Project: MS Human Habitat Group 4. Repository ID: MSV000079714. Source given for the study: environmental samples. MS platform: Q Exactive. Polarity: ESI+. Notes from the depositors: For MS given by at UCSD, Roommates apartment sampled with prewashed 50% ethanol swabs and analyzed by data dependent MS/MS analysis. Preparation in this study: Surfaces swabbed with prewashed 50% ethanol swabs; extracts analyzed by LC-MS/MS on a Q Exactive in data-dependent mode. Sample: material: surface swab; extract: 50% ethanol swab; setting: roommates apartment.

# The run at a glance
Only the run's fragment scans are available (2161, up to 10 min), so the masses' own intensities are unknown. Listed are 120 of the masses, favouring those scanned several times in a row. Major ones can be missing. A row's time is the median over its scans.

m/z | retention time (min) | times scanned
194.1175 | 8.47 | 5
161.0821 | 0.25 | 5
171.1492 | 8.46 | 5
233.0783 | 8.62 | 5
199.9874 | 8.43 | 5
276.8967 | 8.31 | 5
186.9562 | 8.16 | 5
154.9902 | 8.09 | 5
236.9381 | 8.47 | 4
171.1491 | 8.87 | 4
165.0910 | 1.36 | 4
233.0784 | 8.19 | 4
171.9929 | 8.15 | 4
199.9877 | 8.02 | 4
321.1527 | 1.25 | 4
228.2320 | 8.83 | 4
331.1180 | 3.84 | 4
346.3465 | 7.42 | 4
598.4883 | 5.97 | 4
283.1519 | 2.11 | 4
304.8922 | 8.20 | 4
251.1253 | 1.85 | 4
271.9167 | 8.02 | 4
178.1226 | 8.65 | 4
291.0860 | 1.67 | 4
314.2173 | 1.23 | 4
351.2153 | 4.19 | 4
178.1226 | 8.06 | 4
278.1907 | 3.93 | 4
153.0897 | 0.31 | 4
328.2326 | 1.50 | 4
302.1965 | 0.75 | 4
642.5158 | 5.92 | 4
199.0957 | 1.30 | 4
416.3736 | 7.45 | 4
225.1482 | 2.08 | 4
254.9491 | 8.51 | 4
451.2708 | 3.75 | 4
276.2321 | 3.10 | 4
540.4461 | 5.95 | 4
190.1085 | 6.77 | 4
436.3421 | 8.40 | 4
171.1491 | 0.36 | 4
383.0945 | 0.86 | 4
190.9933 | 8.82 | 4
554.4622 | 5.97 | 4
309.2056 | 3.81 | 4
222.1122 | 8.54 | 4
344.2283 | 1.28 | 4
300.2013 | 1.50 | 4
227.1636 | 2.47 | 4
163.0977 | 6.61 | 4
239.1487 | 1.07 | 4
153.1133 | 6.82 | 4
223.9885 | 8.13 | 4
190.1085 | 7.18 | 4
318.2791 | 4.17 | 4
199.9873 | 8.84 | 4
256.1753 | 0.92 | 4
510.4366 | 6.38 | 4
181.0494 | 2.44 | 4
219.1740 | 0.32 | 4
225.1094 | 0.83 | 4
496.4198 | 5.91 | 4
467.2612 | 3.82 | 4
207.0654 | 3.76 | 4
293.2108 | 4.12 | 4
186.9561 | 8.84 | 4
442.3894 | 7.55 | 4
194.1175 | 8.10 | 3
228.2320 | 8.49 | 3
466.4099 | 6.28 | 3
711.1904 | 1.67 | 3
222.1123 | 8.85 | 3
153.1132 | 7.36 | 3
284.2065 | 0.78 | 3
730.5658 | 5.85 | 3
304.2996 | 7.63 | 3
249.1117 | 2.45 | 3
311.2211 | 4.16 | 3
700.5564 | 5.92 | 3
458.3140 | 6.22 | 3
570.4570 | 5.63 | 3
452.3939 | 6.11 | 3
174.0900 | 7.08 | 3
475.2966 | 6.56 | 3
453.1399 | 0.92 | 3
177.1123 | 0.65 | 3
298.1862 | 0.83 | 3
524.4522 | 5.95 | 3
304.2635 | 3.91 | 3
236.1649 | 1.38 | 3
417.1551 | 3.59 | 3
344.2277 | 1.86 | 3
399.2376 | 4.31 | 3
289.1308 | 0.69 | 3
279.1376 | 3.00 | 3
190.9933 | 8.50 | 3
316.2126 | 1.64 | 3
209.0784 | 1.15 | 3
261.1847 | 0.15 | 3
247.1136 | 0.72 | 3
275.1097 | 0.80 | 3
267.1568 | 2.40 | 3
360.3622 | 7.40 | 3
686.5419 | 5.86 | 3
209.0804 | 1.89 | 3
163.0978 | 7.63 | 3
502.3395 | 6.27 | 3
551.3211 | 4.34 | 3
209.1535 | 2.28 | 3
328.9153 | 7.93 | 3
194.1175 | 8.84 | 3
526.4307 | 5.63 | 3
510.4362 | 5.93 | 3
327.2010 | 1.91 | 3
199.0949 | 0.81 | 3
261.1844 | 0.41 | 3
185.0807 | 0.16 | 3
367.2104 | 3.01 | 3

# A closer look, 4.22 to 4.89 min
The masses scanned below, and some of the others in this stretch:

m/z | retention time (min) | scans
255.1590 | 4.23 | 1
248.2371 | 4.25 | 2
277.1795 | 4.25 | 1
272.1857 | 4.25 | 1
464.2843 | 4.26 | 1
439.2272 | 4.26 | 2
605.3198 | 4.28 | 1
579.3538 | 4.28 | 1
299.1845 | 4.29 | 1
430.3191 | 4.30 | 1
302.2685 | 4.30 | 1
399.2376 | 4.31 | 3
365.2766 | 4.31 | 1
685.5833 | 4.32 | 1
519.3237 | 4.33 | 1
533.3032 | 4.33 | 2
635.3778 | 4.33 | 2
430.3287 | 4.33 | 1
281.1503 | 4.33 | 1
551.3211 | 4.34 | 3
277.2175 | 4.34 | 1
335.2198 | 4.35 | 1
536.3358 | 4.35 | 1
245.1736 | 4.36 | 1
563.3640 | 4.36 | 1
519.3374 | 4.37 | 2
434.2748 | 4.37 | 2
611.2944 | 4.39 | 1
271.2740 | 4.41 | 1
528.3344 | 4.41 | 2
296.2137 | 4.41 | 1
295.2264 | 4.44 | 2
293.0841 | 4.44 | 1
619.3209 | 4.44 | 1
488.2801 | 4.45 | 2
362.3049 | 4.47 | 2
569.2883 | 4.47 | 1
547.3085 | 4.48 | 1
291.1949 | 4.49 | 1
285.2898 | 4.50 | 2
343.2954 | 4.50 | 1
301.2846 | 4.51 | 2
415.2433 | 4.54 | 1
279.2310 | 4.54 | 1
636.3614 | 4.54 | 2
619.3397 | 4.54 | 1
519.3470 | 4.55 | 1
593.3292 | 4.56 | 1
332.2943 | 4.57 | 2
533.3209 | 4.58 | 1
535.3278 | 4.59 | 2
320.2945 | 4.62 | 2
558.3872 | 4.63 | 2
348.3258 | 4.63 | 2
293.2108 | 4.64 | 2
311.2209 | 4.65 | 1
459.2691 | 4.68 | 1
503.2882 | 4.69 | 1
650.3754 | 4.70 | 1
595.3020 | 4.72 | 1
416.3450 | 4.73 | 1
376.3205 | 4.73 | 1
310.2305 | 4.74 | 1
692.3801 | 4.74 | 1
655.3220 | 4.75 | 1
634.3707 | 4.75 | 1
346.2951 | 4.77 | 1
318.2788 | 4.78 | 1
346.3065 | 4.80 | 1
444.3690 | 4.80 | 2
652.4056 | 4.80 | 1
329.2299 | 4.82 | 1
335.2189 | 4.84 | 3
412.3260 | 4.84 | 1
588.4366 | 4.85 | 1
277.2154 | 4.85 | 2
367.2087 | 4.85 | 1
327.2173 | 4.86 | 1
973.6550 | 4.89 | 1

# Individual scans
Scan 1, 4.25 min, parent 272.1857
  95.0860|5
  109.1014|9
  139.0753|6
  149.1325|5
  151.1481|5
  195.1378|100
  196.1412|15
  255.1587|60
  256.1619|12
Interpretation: Composition C14H26NO4+; not identified further. Confidence 1.00.

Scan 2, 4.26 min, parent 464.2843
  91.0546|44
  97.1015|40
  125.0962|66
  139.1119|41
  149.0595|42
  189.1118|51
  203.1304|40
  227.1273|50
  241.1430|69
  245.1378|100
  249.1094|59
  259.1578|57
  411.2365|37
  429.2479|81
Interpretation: Assigned ions: 429.2479 C22H37O8+, 245.1378 C12H21O5+. Composition C22H42NO9+; not identified further. Confidence 1.00. Likely class: Glycerolipids.

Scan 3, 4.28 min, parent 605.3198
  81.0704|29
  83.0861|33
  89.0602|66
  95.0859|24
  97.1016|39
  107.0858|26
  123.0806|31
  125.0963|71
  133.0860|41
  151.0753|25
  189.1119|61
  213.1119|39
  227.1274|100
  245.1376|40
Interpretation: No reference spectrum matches. Formula: undetermined. Low-mass fragments fit 125.0963 C8H13O+, 123.0806 C8H11O+, 97.1016 C7H13+, 89.0602 C4H9O2+, 83.0861 C6H11+. Possible markers: 89.0602 (polyethylene glycol unit).

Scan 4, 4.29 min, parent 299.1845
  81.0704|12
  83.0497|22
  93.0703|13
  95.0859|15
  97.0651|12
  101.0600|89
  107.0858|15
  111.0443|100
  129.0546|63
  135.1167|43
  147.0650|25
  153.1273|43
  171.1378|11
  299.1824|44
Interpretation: Composition C16H27O5+; not identified further. Confidence 1.00.

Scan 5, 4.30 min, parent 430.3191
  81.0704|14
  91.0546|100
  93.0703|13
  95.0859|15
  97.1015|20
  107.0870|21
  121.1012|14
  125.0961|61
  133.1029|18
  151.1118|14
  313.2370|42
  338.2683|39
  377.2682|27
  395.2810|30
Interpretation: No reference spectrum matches. Formula: undetermined. Low-mass fragments fit 151.1118 C10H15O+, 125.0961 C8H13O+, 97.1015 C7H13+, 95.0859 C7H11+, 91.0546 C7H7+. Possible markers: 91.0546 (benzyl or tropylium).

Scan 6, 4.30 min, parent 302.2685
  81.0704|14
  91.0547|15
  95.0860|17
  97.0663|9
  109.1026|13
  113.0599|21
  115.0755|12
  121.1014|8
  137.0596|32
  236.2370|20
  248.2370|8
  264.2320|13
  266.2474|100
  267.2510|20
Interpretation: Peaks explained: 266.2474 C17H32NO+, 236.2370 C16H30N+, 113.0599 C6H9O2+. Ion C17H36NO3+, likely [M+H]+ of C17H35NO3; structure open. Confidence 0.75.

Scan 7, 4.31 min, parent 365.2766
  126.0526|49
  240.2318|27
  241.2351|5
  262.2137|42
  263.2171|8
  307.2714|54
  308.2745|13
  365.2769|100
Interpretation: Lauramidopropyl betaine, CCCCCCCCCCCC(=O)NCCC[N+](C)(C)CC(=O)[O-] or a close isomer (C19H38N2O3, [M+Na]+). Confidence 0.92. Likely class: Carboxylic acids and derivatives.

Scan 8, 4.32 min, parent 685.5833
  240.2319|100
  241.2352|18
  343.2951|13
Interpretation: Composition C38H77N4O6+; not identified further. Confidence 0.97.

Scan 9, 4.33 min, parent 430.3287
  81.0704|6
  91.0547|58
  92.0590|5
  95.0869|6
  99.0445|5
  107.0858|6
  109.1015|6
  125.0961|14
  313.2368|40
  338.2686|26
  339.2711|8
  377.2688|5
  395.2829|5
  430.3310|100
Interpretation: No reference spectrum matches. Formula: undetermined. Low-mass fragments fit 125.0961 C8H13O+, 109.1015 C8H13+, 107.0858 C8H11+, 91.0547 C7H7+, 81.0704 C6H9+. Possible markers: 91.0547 (benzyl or tropylium).

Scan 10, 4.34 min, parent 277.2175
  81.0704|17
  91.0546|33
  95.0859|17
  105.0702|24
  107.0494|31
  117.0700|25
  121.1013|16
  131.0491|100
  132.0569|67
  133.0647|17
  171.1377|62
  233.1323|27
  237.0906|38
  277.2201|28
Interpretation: Composition C18H29O2+; not identified further. Confidence 1.00.

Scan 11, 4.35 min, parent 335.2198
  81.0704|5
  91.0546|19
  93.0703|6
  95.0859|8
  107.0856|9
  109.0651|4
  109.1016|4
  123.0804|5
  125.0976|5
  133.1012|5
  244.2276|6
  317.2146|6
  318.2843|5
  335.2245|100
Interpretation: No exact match. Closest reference: FA 18:3;O2 ([M+H-H2O]+ 293.2111), shifted by +42.0106 (+C2H2O). That gives C20H31O4+. The scaffold is a hypothesis.

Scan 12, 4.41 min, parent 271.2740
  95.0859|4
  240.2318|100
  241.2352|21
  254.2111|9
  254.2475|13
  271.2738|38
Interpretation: Fragment formulas: 254.2475 C16H32NO+, 240.2318 C15H30NO+, 95.0859 C7H11+. Ion C16H35N2O+, likely [M+H]+ of C16H34N2O; structure open. Confidence 0.99.
Chance of each structure for C16H34N2O [M+H]+:
25% N-[3-(methylamino)propyl]dodecanamide, CCCCCCCCCCCC(=O)NCCCNC
75% other

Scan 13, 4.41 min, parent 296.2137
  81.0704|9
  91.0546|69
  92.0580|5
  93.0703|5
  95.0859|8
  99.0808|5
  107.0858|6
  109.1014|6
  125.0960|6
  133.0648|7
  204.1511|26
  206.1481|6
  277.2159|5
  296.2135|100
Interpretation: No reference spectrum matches. Formula: undetermined. Low-mass fragments fit 109.1014 C8H13+, 107.0858 C8H11+, 95.0859 C7H11+, 91.0546 C7H7+, 81.0704 C6H9+. Possible markers: 91.0546 (benzyl or tropylium).

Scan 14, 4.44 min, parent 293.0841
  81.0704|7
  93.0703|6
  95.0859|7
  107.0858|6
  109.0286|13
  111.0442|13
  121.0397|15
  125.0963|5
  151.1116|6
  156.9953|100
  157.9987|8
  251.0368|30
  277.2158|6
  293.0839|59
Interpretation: Tentatively 4-((4-Isopropoxyphenyl)sulfonyl)phenol, CC(C)Oc1ccc(S(=O)(=O)c2ccc(O)cc2)cc1 (C15H16O4S, [M+H]+). Confidence 0.58. Likely class: Benzene and substituted derivatives.
Chance of each structure for C15H16O4S [M+H]+:
58% 4-((4-Isopropoxyphenyl)sulfonyl)phenol, CC(C)Oc1ccc(S(=O)(=O)c2ccc(O)cc2)cc1
42% other

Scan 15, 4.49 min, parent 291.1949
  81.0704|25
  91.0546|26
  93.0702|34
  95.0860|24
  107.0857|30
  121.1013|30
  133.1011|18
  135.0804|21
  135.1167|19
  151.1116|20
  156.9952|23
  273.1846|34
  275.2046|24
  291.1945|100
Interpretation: Assigned ions: 273.1846 C18H25O2+, 93.0702 C7H9+. Composition C18H27O3+; not identified further. Confidence 1.00.

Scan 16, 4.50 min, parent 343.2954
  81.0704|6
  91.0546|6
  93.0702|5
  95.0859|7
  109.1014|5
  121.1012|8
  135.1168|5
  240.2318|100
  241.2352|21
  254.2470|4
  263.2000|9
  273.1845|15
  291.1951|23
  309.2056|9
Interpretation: Composition C19H39N2O3+; not identified further. Confidence 1.00.

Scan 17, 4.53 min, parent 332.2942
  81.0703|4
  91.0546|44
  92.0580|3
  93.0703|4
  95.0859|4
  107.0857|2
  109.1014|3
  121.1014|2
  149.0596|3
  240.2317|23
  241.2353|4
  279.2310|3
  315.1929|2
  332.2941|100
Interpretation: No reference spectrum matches. Tentative formulas, best first: C22H38NO+ 0.69. If right, neutral C22H37NO, [M+H]+. Low-mass fragments fit 109.1014 C8H13+, 95.0859 C7H11+, 93.0703 C7H9+, 91.0546 C7H7+, 81.0703 C6H9+. Possible markers: 91.0546 (benzyl or tropylium).

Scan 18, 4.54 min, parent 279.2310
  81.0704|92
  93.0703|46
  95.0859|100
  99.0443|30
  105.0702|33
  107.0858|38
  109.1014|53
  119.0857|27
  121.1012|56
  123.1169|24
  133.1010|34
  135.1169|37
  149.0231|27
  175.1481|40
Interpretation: Peaks explained: 121.1012 C9H13+, 109.1014 C8H13+, 107.0858 C8H11+, 95.0859 C7H11+, 93.0703 C7H9+, 81.0704 C6H9+. [M+H]+ of C18H30O2. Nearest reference: FA 18:3; the fit is partial. Compound class: fatty acid.

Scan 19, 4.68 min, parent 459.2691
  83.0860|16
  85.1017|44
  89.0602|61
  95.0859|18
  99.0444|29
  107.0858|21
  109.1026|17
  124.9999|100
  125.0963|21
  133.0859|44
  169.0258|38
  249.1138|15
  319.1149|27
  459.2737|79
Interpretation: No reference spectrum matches. Formula: undetermined. Low-mass fragments fit 125.0963 C8H13O+, 107.0858 C8H11+, 99.0444 C5H7O2+, 89.0602 C4H9O2+, 85.1017 C6H13+. Possible markers: 89.0602 (polyethylene glycol unit).

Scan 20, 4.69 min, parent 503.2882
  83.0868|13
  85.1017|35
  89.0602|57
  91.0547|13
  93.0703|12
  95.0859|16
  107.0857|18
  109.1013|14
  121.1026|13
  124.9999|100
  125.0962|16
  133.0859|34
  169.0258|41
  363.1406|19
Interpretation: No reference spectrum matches. Formula: undetermined. Low-mass fragments fit 125.0962 C8H13O+, 107.0857 C8H11+, 95.0859 C7H11+, 89.0602 C4H9O2+, 85.1017 C6H13+. Possible markers: 89.0602 (polyethylene glycol unit).

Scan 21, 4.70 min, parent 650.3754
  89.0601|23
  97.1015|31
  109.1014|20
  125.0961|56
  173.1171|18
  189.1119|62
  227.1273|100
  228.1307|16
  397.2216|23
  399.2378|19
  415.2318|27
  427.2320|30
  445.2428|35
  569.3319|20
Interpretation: Fragments: 227.1273 C12H19O4+, 189.1119 C9H17O4+, 125.0961 C8H13O+. Best ion formula, uncertain: C31H56NO13+.

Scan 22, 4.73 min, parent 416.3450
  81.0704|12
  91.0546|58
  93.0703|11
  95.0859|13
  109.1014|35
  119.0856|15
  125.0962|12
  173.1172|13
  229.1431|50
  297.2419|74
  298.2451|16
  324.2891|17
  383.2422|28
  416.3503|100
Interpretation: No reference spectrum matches. Formula: undetermined. Low-mass fragments fit 119.0856 C9H11+, 109.1014 C8H13+, 95.0859 C7H11+, 91.0546 C7H7+, 81.0704 C6H9+. Possible markers: 91.0546 (benzyl or tropylium).

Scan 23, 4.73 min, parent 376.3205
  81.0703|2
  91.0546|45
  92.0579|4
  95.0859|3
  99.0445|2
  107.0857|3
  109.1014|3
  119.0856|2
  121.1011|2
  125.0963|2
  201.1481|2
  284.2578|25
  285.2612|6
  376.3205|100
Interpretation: Ion C24H42NO2+, likely [M]+ of C24H42NO2; structure open. Confidence 0.90.

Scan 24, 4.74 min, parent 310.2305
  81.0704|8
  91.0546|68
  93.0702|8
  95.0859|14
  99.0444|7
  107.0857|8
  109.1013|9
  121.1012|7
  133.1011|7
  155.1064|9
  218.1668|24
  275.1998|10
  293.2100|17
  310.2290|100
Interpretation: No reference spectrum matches. Formula: undetermined. Low-mass fragments fit 109.1013 C8H13+, 95.0859 C7H11+, 93.0702 C7H9+, 91.0546 C7H7+, 81.0704 C6H9+. Possible markers: 91.0546 (benzyl or tropylium).

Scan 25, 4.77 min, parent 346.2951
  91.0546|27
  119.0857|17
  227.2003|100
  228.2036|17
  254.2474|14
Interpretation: Best ion formula, uncertain: C19H40NO4+. This spectrum alone may not be enough to confirm it. Confidence 0.62.

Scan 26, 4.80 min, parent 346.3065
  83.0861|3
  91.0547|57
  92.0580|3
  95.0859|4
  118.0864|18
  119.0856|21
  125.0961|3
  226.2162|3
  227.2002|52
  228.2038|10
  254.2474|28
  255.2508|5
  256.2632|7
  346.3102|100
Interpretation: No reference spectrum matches. Tentative formulas, best first: C18H40N3O3+ 0.18. Low-mass fragments fit 119.0856 C9H11+, 118.0864 C5H12NO2+, 95.0859 C7H11+, 91.0547 C7H7+, 83.0861 C6H11+. Possible markers: 91.0547 (benzyl or tropylium).

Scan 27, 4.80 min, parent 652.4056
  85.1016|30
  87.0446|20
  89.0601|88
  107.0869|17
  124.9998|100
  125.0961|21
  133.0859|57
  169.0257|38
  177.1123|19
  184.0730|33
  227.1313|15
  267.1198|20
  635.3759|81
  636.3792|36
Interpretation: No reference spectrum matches. Formula: undetermined. Low-mass fragments fit 125.0961 C8H13O+, 89.0601 C4H9O2+, 87.0446 C4H7O2+, 85.1016 C6H13+. Possible markers: 89.0601 (polyethylene glycol unit).

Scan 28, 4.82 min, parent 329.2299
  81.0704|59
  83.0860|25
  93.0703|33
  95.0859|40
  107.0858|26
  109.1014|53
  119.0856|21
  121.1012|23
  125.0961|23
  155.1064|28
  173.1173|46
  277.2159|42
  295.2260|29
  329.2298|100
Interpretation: Ion C16H34NaO5+, likely [M+Na]+ of C16H34O5; structure open. Another ion of the same compound would help confirm this. Confidence 0.81.

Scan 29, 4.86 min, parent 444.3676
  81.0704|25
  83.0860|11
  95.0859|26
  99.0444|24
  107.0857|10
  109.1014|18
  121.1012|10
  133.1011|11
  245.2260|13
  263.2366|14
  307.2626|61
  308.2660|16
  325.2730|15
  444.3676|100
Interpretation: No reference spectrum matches. Tentative formulas, best first: C25H50NO5+ 0.49. Low-mass fragments fit 109.1014 C8H13+, 99.0444 C5H7O2+, 95.0859 C7H11+, 83.0860 C6H11+, 81.0704 C6H9+.

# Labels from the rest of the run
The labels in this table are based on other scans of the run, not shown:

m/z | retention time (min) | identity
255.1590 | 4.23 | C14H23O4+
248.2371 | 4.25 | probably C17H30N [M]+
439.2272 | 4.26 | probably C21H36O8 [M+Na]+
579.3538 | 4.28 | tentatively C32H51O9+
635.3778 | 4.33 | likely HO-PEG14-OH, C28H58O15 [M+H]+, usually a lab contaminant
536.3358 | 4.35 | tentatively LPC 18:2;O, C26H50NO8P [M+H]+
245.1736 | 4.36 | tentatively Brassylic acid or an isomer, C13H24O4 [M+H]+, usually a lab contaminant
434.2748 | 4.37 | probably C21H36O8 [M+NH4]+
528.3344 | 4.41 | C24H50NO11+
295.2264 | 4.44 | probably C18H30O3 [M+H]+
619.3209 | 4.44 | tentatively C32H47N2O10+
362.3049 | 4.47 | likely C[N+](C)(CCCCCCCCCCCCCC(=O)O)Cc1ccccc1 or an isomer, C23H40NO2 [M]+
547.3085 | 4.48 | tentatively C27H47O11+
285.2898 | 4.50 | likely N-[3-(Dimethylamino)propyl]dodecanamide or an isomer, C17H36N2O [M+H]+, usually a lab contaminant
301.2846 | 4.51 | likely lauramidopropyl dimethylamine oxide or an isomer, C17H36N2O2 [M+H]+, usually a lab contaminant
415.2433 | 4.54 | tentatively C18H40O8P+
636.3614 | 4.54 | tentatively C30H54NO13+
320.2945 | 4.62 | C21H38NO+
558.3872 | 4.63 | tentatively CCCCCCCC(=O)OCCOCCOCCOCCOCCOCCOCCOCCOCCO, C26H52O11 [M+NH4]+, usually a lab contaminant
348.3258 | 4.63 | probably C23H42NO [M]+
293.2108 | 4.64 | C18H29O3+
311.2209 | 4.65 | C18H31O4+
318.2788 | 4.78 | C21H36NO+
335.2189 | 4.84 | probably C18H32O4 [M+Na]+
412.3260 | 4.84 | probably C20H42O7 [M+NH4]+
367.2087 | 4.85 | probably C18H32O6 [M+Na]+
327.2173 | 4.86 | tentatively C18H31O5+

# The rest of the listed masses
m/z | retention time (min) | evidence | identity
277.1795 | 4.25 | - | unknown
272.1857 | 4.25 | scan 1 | C14H26NO4+
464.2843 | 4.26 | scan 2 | C22H42NO9+
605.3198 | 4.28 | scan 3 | unknown
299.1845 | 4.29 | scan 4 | C16H27O5+
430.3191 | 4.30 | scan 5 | unknown
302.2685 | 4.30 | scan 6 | probably C17H35NO3 [M+H]+
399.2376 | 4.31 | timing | probably [M+H-H2O]+ of the molecule that gives 434.2748 (C21H36O8)
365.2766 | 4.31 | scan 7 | Lauramidopropyl betaine or an isomer, C19H38N2O3 [M+Na]+, usually a lab contaminant
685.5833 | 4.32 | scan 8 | C38H77N4O6+
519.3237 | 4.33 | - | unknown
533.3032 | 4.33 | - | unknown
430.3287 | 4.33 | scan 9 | unknown
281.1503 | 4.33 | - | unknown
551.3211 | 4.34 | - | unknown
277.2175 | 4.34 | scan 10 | C18H29O2+
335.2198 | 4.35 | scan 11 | C20H31O4+
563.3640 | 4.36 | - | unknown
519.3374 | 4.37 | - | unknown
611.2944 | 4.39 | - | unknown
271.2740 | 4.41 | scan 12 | probably C16H34N2O [M+H]+
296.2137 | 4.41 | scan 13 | unknown
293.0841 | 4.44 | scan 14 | tentatively 4-((4-Isopropoxyphenyl)sulfonyl)phenol, C15H16O4S [M+H]+, usually a lab contaminant
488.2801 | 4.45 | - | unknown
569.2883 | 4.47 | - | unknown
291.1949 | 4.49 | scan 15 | C18H27O3+
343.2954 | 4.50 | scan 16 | C19H39N2O3+
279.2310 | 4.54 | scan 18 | tentatively FA 18:3 or an isomer, C18H30O2 [M+H]+
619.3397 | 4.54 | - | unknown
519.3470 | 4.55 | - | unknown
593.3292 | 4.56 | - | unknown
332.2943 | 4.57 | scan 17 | unknown
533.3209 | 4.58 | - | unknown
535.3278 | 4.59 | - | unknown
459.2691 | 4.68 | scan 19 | unknown
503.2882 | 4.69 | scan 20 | unknown
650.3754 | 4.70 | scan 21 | tentatively C31H56NO13+
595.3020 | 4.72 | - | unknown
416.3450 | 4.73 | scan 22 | unknown
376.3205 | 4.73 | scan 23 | probably C24H42NO2 [M]+
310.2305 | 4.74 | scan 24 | unknown
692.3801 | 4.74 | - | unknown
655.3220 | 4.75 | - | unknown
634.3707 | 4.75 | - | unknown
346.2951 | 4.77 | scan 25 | tentatively C19H40NO4+
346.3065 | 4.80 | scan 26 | unknown
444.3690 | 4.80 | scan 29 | unknown
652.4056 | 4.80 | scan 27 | unknown
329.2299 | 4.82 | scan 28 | probably C16H34O5 [M+Na]+
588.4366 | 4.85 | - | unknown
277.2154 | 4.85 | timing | probably [M+H-2H2O]+ of the molecule that gives 335.2189 (C18H32O4)
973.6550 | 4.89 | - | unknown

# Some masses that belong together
- At 4.37 min, 2 masses probably come from one molecule, C21H36O8: 434.2748 [M+NH4]+ and 399.2376 [M+H-H2O]+.
- At 4.84 min, 2 masses probably come from one molecule, C18H32O4: 335.2189 [M+Na]+ and 277.2154 [M+H-2H2O]+.